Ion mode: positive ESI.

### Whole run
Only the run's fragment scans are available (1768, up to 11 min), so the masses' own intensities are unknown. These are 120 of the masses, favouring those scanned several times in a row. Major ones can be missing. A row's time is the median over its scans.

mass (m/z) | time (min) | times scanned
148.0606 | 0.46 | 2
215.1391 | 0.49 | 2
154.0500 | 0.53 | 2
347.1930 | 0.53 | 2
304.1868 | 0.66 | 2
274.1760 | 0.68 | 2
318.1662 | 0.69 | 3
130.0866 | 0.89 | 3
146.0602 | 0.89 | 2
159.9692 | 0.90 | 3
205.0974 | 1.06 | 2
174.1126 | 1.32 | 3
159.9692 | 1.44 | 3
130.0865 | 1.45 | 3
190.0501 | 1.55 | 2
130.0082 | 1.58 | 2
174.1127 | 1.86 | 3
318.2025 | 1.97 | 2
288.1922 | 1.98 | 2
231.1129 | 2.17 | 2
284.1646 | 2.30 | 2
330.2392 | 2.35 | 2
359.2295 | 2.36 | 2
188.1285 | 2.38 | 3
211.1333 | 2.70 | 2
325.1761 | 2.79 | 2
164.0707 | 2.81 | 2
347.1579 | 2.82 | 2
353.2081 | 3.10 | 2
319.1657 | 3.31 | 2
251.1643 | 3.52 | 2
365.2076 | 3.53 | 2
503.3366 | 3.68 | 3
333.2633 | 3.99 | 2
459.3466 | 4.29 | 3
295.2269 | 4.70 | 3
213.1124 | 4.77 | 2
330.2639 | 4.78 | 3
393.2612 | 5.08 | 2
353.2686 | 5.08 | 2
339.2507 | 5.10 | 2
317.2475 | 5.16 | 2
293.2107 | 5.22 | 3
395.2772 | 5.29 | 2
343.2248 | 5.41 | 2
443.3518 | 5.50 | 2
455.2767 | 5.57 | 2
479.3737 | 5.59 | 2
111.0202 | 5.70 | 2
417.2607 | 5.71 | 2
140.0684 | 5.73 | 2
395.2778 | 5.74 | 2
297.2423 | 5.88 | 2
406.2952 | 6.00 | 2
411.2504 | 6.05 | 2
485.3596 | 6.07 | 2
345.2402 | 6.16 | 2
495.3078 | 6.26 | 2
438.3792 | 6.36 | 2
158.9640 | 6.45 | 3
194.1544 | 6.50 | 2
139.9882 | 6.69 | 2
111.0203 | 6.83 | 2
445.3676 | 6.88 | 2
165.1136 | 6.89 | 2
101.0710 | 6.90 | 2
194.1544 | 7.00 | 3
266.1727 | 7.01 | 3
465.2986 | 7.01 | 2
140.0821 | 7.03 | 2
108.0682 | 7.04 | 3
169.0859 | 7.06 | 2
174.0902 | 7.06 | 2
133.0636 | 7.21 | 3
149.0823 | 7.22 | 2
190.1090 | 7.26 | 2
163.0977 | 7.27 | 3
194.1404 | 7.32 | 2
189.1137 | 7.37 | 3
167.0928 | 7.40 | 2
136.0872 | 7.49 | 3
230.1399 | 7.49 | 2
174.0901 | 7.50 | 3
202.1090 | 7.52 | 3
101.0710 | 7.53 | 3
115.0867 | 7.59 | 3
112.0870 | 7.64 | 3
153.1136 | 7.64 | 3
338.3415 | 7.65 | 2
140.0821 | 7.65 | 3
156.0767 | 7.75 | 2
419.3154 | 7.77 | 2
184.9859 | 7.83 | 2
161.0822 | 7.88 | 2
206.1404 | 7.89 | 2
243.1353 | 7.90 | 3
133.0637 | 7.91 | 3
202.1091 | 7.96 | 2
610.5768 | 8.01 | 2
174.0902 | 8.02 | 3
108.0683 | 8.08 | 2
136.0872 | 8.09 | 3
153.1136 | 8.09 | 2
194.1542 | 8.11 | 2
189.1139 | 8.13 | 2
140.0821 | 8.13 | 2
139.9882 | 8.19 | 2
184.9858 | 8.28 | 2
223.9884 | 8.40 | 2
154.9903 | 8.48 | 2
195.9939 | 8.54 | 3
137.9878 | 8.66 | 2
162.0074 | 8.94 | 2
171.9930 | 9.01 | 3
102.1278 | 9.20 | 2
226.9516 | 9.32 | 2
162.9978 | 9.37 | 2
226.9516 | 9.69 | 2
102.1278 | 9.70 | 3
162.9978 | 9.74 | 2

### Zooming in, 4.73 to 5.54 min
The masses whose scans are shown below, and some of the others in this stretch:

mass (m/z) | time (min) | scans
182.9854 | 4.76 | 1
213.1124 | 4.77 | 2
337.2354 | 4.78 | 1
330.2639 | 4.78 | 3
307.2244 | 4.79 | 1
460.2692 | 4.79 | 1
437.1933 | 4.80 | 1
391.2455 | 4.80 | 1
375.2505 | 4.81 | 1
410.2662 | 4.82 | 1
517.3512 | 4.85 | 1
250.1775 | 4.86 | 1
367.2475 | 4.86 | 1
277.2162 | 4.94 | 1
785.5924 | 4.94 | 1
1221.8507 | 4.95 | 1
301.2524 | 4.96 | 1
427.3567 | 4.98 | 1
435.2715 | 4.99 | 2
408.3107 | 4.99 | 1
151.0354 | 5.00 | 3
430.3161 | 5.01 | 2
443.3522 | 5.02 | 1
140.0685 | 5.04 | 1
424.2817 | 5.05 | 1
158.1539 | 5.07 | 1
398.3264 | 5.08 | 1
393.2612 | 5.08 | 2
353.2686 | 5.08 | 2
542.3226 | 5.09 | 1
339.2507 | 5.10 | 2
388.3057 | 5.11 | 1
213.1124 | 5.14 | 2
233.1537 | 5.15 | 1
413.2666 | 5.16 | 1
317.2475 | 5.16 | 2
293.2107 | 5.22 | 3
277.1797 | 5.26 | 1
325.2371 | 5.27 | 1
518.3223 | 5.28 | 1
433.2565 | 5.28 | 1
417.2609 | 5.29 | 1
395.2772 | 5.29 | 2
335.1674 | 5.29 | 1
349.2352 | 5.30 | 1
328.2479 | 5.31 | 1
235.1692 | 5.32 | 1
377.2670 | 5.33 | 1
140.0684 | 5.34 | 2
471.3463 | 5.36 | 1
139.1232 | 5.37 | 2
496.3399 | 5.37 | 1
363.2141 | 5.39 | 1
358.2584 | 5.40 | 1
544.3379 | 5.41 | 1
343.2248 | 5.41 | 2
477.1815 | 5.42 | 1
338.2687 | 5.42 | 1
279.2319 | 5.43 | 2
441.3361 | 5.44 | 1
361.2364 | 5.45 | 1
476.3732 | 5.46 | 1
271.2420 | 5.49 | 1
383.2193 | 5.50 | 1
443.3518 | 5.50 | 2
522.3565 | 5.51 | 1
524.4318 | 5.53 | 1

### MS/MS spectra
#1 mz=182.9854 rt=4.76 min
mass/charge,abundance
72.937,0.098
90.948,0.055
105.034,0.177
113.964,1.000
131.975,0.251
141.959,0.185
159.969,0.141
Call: Reads as inorganic or metal-containing ion. Estimated probability 0.80.

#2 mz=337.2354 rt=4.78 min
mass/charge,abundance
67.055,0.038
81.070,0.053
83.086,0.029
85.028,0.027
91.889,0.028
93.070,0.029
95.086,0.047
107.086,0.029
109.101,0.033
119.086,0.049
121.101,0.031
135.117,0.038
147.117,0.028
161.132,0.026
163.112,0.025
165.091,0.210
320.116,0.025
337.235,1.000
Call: Ion C18H34NaO4+, likely [M+Na]+ of C18H34O4; structure open. A better scan would help confirm this. Estimated probability 0.83.
Peak assignments: 67.055 C5H7+; 81.070 C6H9+; 83.086 C6H11+; 85.028 C4H5O2+; 93.070 C7H9+; 95.086 C7H11+; 107.086 C8H11+; 109.101 C8H13+; 119.086 C9H11+; 121.101 C9H13+; 135.117 C10H15+; 147.117 C11H15+; 161.132 C12H17+; 163.112 C11H15O+; 165.091 C10H13O2+; 337.235 C18H34NaO4+ precursor

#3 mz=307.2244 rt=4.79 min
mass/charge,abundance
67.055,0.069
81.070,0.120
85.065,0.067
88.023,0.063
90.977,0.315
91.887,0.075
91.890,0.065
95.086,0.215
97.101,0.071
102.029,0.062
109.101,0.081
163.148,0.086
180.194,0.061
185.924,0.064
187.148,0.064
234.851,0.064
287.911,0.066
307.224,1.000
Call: Tentative composition C17H32NaO3+. May be an in-source fragment. Estimated probability 0.86.
Peak assignments: 67.055 C5H7+; 81.070 C6H9+; 85.065 C5H9O+; 95.086 C7H11+; 97.101 C7H13+; 109.101 C8H13+; 163.148 C12H19+; 187.148 C14H19+; 307.224 C17H32NaO3+ precursor

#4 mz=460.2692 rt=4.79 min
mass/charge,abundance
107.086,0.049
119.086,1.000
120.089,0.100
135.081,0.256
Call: Fragments with one fitting formula: 135.081 C9H11O+, 119.086 C9H11+. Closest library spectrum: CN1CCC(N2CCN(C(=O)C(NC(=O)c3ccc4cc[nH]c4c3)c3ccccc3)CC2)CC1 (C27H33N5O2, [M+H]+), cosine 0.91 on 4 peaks; too weak to name it.

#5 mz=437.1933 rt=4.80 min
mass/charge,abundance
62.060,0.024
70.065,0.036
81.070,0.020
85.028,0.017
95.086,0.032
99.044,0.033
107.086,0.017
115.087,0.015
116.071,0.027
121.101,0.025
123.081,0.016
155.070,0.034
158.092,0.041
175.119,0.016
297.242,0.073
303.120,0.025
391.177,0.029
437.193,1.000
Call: Fragments with one fitting formula: 158.092 C6H12N3O2+, 155.070 C8H11O3+, 123.081 C8H11O+, 121.101 C9H13+, 116.071 C5H10NO2+, 115.087 C5H11N2O+, 107.086 C8H11+, 99.044 C5H7O2+, 95.086 C7H11+, 85.028 C4H5O2+, 81.070 C6H9+, 70.065 C4H8N+, 62.060 C2H8NO+. Possible markers: 70.065 (proline immonium).

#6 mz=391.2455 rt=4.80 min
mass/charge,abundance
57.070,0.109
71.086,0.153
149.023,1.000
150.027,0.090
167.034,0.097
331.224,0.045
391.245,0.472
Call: Ion C21H36NaO5+, likely [M+Na]+ of C21H36O5; structure open. A better scan would help confirm this. Estimated probability 0.75.
Peak assignments: 57.070 C4H9+; 71.086 C5H11+; 149.023 C8H5O3+; 167.034 C8H7O4+; 331.224 C19H32NaO3+ loss of C2H4O2; 391.245 C21H36NaO5+ precursor

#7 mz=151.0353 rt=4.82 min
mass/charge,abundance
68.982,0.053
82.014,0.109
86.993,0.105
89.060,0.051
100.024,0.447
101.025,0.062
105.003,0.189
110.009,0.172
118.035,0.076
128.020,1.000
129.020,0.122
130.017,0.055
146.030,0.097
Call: Likely magnesium adduct ion: MgC5H7N2O2+. Estimated probability 0.79.

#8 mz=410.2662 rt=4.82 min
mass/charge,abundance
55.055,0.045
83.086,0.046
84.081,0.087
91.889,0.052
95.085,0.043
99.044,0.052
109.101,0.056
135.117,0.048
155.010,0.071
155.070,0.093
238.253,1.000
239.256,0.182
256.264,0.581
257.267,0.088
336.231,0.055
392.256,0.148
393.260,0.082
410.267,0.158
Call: [M+H]+ of LPE O-14:1, C19H40NO6P. Estimated probability 0.91.
Peak assignments: 55.055 C4H7+; 83.086 C6H11+; 84.081 C5H10N+; 95.085 C7H11+; 99.044 C5H7O2+; 109.101 C8H13+; 135.117 C10H15+; 155.010 C3H8O5P+; 155.070 C8H11O3+; 238.253 C16H32N+; 256.264 C16H34NO+; 336.231 C16H35NO4P+ loss of C3H6O2; 392.256 C19H39NO5P+ loss of H2O; 410.267 C19H41NO6P+ precursor

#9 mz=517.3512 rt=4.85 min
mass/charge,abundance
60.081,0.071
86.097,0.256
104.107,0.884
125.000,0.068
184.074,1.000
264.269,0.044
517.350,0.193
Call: Fragments with one fitting formula: 104.107 C5H14NO+, 86.097 C5H12N+, 60.081 C3H10N+. Possible markers: 104.107 (choline).

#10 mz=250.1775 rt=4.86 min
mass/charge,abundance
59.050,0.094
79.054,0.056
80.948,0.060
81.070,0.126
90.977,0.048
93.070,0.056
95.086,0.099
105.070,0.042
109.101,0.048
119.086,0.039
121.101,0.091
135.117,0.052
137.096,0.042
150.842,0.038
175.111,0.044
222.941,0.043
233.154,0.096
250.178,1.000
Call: [M+Na]+ of C13H25NO2; a weak lead is 13-aminotridec-8-enoic acid, NCCCCC=CCCCCCCC(=O)O or something close to it. Estimated probability 0.62. Class: Fatty Acyls. Another ion of the same compound would help confirm this.
Peak assignments: 59.050 C3H7O+; 79.054 C6H7+; 81.070 C6H9+; 93.070 C7H9+; 95.086 C7H11+; 105.070 C8H9+; 109.101 C8H13+; 119.086 C9H11+; 121.101 C9H13+; 135.117 C10H15+; 137.096 C9H13O+; 250.178 C13H25NNaO2+ precursor

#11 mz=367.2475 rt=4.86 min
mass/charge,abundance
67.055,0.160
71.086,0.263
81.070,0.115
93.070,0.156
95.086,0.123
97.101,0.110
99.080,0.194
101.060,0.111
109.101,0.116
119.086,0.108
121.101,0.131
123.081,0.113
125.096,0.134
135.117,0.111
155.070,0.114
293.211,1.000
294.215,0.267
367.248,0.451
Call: Ion formula C21H35O5+; adduct and structure open. Estimated probability 0.96.
Peak assignments: 67.055 C5H7+; 71.086 C5H11+; 81.070 C6H9+; 93.070 C7H9+; 95.086 C7H11+; 97.101 C7H13+; 99.080 C6H11O+; 101.060 C5H9O2+; 109.101 C8H13+; 119.086 C9H11+; 121.101 C9H13+; 123.081 C8H11O+; 125.096 C8H13O+; 135.117 C10H15+; 155.070 C8H11O3+; 293.211 C18H29O3+ loss of C3H6O2; 367.248 C21H35O5+ precursor

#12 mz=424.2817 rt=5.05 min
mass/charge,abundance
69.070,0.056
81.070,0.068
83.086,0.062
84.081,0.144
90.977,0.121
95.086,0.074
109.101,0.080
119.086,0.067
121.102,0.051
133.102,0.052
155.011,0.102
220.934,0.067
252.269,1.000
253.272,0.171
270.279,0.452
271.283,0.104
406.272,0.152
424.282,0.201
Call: Ion C20H43NO6P+, likely [M+H]+ of C20H42NO6P; structure open. Estimated probability 0.85.
Peak assignments: 69.070 C5H9+; 81.070 C6H9+; 83.086 C6H11+; 84.081 C5H10N+; 95.086 C7H11+; 109.101 C8H13+; 119.086 C9H11+; 121.102 C9H13+; 133.102 C10H13+; 155.011 C3H8O5P+; 252.269 C17H34N+; 270.279 C17H36NO+; 406.272 C20H41NO5P+ loss of H2O; 424.282 C20H43NO6P+ precursor

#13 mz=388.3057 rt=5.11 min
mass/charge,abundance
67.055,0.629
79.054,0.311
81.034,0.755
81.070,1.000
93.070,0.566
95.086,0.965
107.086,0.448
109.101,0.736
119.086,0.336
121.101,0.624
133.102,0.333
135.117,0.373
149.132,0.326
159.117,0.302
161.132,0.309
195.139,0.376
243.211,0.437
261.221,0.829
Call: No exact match. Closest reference: MG 18:3 ([M+NH4]+ 370.2952), shifted by +18.0106 (+H2O). 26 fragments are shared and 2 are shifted. That gives C21H42NO5+. The scaffold is a hypothesis.
Peak assignments: 79.054 C6H7+; 81.070 C6H9+; 93.070 C7H9+; 95.086 C7H11+; 107.086 C8H11+; 109.101 C8H13+; 119.086 C9H11+; 121.101 C9H13+; 133.102 C10H13+; 135.117 C10H15+; 149.132 C11H17+; 159.117 C12H15+; 161.132 C12H17+; 243.211 C18H27+; 261.221 C18H29O+

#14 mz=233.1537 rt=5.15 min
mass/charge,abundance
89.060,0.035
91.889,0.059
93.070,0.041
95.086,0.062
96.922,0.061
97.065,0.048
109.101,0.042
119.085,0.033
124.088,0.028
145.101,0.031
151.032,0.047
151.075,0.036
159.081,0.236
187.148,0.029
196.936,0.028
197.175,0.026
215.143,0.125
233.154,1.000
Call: Ion formula C15H21O2+; adduct and structure open. Estimated probability 0.99.
Peak assignments: 93.070 C7H9+; 95.086 C7H11+; 97.065 C6H9O+; 109.101 C8H13+; 119.085 C9H11+; 145.101 C11H13+ loss of C4H8O2; 151.075 C9H11O2+ loss of C6H10; 159.081 C11H11O+ loss of C4H10O; 187.148 C14H19+ loss of CH2O2; 215.143 C15H19O+ loss of H2O; 233.154 C15H21O2+ precursor

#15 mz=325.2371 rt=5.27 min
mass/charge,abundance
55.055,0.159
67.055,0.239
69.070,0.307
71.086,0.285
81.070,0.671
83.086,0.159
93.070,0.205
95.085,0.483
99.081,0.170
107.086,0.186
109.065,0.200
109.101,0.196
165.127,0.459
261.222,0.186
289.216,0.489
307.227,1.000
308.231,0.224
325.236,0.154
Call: Ion C19H33O4+, likely [M+H]+ of C19H32O4; structure open. Estimated probability 0.90.
Peak assignments: 55.055 C4H7+; 67.055 C5H7+; 69.070 C5H9+; 71.086 C5H11+; 81.070 C6H9+; 83.086 C6H11+; 93.070 C7H9+; 95.085 C7H11+; 99.081 C6H11O+; 107.086 C8H11+; 109.065 C7H9O+; 109.101 C8H13+; 165.127 C11H17O+; 261.222 C18H29O+ loss of CH2O2 + H2O; 289.216 C19H29O2+ loss of 2 H2O; 307.227 C19H31O3+ loss of H2O; 325.236 C19H33O4+ precursor

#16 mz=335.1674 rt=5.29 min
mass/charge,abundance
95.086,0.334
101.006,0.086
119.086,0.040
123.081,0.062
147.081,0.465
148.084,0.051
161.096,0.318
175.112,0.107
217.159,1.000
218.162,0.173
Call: Level 3: C19H26O3S | [M+H]+ | Ues7BS5jmk or isomer | CC12CC(=C(C)C)C(=O)C=C1CCC(OC(=O)C=CSC)C2C Ambiguous: CSC=CC(=O)OC1CC=C2CC(=O)C(=C(C)C)CC2(C)C1C fits too.
Peak assignments: 95.086 C7H11+; 101.006 C4H5OS+; 119.086 C9H11+; 123.081 C8H11O+; 147.081 C10H11O+; 161.096 C11H13O+; 175.112 C12H15O+; 217.159 C15H21O+

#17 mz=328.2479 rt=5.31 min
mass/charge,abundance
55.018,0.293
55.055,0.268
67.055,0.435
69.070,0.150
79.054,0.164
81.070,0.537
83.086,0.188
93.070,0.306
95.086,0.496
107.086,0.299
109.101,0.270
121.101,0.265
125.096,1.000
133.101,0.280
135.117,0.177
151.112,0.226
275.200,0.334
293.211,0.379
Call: Ion formula C18H34NO4+; adduct and structure open. Estimated probability 1.00.
Peak assignments: 55.018 C3H3O+; 55.055 C4H7+; 67.055 C5H7+; 69.070 C5H9+; 79.054 C6H7+; 81.070 C6H9+; 83.086 C6H11+; 93.070 C7H9+; 95.086 C7H11+; 107.086 C8H11+; 109.101 C8H13+; 121.101 C9H13+; 125.096 C8H13O+; 133.101 C10H13+; 135.117 C10H15+; 151.112 C10H15O+; 275.200 C18H27O2+ loss of 2 H2O + NH3; 293.211 C18H29O3+ loss of H2O + NH3

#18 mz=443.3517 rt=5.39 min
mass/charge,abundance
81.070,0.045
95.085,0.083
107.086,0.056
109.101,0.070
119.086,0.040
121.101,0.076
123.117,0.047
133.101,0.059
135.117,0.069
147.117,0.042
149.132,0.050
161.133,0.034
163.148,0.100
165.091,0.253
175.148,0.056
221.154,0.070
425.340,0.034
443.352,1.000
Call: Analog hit: 24(S)-hydroxycholesterol | CC(C)C(O)CCC(C)C1CCC2C3CC=C4CC(O)CCC4(C)C3CCC12C | [M+H-H2O]+ | delta +58.0055 | +C2H2O2. 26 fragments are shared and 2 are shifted. That gives C29H47O3+. Treat the relationship as a lead only.
Peak assignments: 81.070 C6H9+; 95.085 C7H11+; 107.086 C8H11+; 109.101 C8H13+; 119.086 C9H11+; 121.101 C9H13+; 123.117 C9H15+; 133.101 C10H13+; 135.117 C10H15+; 147.117 C11H15+; 149.132 C11H17+; 161.133 C12H17+; 163.148 C12H19+; 165.091 C10H13O2+; 175.148 C13H19+; 221.154 C14H21O2+; 443.352 C29H47O3+ precursor

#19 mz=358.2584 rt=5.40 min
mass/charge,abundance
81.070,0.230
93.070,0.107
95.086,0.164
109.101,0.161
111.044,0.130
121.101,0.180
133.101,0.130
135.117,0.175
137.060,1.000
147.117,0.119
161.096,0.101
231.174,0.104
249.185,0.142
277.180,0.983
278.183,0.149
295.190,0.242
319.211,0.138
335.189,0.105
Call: Ion C19H36NO5+, likely [M+NH4]+ of C19H32O5; structure open. Estimated probability 0.96.
Peak assignments: 81.070 C6H9+; 93.070 C7H9+; 95.086 C7H11+; 109.101 C8H13+; 111.044 C6H7O2+; 121.101 C9H13+; 133.101 C10H13+; 135.117 C10H15+; 137.060 C8H9O2+; 147.117 C11H15+; 161.096 C11H13O+; 231.174 C16H23O+; 249.185 C16H25O2+; 277.180 C17H25O3+; 295.190 C17H27O4+
Structure candidates for C19H32O5 [M+NH4]+, most likely first: 0.38 COC(=O)CCCCCCCCCCC1(OC)OC(=O)C(C)=C1C; 0.62 none of these

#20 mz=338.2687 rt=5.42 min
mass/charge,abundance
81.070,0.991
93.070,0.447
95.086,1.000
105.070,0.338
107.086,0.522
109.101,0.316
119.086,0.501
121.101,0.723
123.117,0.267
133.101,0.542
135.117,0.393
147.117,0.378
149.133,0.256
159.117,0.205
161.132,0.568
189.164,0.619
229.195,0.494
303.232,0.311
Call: Ion formula C20H36NO3+; adduct and structure open. Estimated probability 1.00.
Peak assignments: 81.070 C6H9+; 93.070 C7H9+; 95.086 C7H11+; 105.070 C8H9+; 107.086 C8H11+; 109.101 C8H13+; 119.086 C9H11+; 121.101 C9H13+; 123.117 C9H15+; 133.101 C10H13+; 135.117 C10H15+; 147.117 C11H15+; 149.133 C11H17+; 159.117 C12H15+; 161.132 C12H17+; 189.164 C14H21+; 229.195 C17H25+; 303.232 C20H31O2+ loss of H2O + NH3

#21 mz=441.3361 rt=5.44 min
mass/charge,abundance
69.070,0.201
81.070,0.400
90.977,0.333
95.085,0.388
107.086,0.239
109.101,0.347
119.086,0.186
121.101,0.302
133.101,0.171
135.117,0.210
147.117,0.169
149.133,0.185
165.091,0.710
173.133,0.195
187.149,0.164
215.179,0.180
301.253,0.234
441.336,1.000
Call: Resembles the [M+H-H2O]+ spectrum of 24-oxocholesterol (LMST01010133) (CC(C)C(=O)CCC(C)C1CCC2C3CC=C4CC(O)CCC4(C)C3CCC12C, m/z 383.3308); the precursor differs by +C2H2O2. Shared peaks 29, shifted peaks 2. Ion formula C29H45O3+. The link is tentative.
Peak assignments: 69.070 C5H9+; 81.070 C6H9+; 95.085 C7H11+; 107.086 C8H11+; 109.101 C8H13+; 119.086 C9H11+; 121.101 C9H13+; 133.101 C10H13+; 135.117 C10H15+; 147.117 C11H15+; 149.133 C11H17+; 165.091 C10H13O2+; 173.133 C13H17+; 187.149 C14H19+; 215.179 C16H23+; 441.336 C29H45O3+ precursor

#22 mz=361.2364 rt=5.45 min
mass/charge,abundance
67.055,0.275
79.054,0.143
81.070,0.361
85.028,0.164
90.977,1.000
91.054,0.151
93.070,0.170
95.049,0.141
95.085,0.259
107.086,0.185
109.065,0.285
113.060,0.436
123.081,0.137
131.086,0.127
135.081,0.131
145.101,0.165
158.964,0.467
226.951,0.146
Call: Tentative composition C22H33O4+. Estimated probability 0.57.
Peak assignments: 67.055 C5H7+; 79.054 C6H7+; 81.070 C6H9+; 85.028 C4H5O2+; 91.054 C7H7+; 93.070 C7H9+; 95.049 C6H7O+; 95.085 C7H11+; 107.086 C8H11+; 109.065 C7H9O+; 113.060 C6H9O2+; 123.081 C8H11O+; 131.086 C10H11+; 135.081 C9H11O+; 145.101 C11H13+

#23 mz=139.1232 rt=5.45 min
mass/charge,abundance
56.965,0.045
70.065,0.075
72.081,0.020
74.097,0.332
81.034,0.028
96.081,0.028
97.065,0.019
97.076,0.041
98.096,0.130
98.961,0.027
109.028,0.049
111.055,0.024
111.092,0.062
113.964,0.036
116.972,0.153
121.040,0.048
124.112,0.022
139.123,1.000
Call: Tentative composition C8H15N2+. The call may need more than this one scan. Estimated probability 0.73.
Peak assignments: 70.065 C4H8N+ loss of C4H7N; 72.081 C4H10N+ loss of C4H5N; 74.097 C4H12N+ loss of C4H3N; 96.081 C6H10N+ loss of C2H5N; 97.076 C5H9N2+ loss of C3H6; 98.096 C6H12N+ loss of C2H3N; 111.092 C6H11N2+ loss of C2H4; 139.123 C8H15N2+ precursor

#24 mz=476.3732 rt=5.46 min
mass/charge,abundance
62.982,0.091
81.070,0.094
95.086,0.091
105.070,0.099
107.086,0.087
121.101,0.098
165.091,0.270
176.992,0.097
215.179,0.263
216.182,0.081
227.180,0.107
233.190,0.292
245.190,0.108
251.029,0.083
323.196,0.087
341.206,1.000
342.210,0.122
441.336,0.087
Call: Fragments with one fitting formula: 165.091 C10H13O2+, 121.101 C9H13+, 107.086 C8H11+, 105.070 C8H9+, 95.086 C7H11+, 81.070 C6H9+.

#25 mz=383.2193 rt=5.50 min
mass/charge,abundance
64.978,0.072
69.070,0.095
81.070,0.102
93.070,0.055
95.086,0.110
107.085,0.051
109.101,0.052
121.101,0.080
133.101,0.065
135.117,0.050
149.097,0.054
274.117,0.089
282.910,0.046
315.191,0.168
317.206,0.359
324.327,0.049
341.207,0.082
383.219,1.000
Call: Tentative composition C22H32NaO4+.

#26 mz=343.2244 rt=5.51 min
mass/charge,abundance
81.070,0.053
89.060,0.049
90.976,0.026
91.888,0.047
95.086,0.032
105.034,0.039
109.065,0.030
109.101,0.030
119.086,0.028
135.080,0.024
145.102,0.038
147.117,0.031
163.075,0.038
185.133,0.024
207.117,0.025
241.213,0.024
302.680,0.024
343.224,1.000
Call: Ion C20H32NaO3+, likely [M+Na]+ of C20H32O3; structure open. A better scan would help confirm this. Estimated probability 0.70.
Peak assignments: 81.070 C6H9+; 95.086 C7H11+; 105.034 C7H5O+; 109.065 C7H9O+; 109.101 C8H13+; 119.086 C9H11+; 135.080 C9H11O+; 145.102 C11H13+; 147.117 C11H15+; 163.075 C10H11O2+; 185.133 C14H17+; 343.224 C20H32NaO3+ precursor

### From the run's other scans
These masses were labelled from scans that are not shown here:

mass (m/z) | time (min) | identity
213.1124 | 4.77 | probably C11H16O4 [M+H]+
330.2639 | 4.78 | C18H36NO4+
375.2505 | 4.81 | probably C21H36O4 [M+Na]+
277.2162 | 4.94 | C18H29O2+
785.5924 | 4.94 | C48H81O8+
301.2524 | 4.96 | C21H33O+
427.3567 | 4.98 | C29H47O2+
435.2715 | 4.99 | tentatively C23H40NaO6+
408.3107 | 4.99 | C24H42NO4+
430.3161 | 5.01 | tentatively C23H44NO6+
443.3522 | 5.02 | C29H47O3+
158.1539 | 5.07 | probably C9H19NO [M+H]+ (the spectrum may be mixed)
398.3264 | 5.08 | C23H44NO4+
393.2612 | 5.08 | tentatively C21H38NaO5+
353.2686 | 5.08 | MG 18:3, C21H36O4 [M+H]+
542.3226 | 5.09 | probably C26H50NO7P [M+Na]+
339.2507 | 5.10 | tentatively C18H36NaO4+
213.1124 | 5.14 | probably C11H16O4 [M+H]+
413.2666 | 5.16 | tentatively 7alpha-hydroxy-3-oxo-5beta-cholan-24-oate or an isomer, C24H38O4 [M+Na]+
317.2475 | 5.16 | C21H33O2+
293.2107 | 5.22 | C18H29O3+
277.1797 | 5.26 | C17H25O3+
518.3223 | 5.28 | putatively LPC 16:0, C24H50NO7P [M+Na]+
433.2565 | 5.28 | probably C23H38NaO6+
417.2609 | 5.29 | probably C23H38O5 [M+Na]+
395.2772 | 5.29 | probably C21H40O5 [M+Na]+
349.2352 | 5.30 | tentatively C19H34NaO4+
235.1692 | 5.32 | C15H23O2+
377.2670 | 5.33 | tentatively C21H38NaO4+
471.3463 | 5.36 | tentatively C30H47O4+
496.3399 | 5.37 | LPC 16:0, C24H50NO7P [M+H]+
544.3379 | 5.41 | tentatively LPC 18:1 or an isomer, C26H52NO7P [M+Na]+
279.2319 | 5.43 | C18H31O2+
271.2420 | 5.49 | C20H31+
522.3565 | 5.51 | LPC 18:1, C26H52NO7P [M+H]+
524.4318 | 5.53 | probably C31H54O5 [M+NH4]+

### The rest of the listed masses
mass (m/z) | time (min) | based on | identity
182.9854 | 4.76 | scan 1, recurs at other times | probably an inorganic or metal-containing ion (perhaps background, or a peak's tail)
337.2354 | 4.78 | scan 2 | probably C18H34O4 [M+Na]+
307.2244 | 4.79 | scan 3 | tentatively C17H32NaO3+
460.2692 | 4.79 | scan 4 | not assigned
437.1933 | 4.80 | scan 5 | not assigned
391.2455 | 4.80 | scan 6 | probably C21H36O5 [M+Na]+
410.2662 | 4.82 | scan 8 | LPE O-14:1, C19H40NO6P [M+H]+
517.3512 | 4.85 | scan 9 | not assigned
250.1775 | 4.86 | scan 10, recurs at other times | tentatively 13-aminotridec-8-enoic acid or an isomer, C13H25NO2 [M+Na]+ (perhaps background, or a peak's tail)
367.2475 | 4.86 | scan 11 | C21H35O5+
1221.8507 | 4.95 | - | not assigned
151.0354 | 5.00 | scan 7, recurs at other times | probably a magnesium adduct ion (perhaps background, or a peak's tail)
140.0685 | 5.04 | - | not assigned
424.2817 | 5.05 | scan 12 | probably C20H42NO6P [M+H]+
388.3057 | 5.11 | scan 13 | C21H42NO5+
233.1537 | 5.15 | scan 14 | C15H21O2+
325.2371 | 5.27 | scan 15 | probably C19H32O4 [M+H]+
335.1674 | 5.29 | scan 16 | tentatively Ues7BS5jmk or an isomer, C19H26O3S [M+H]+
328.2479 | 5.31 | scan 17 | C18H34NO4+
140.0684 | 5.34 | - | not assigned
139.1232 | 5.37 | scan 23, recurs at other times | tentatively C8H15N2+ (perhaps background, or a peak's tail)
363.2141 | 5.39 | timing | probably [M+Na]+ of the molecule that gives 358.2584 (C19H32O5)
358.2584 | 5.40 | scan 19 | probably C19H32O5 [M+NH4]+
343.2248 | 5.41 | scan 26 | probably C20H32O3 [M+Na]+
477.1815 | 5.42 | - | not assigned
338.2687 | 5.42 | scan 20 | C20H36NO3+
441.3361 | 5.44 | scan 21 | C29H45O3+
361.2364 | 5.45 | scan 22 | tentatively C22H33O4+
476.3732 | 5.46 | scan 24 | not assigned
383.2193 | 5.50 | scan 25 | tentatively C22H32NaO4+
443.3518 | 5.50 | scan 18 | C29H47O3+

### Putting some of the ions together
- At 5.40 min, 2 masses probably come from one molecule, C19H32O5: 358.2584 [M+NH4]+ and 363.2141 [M+Na]+.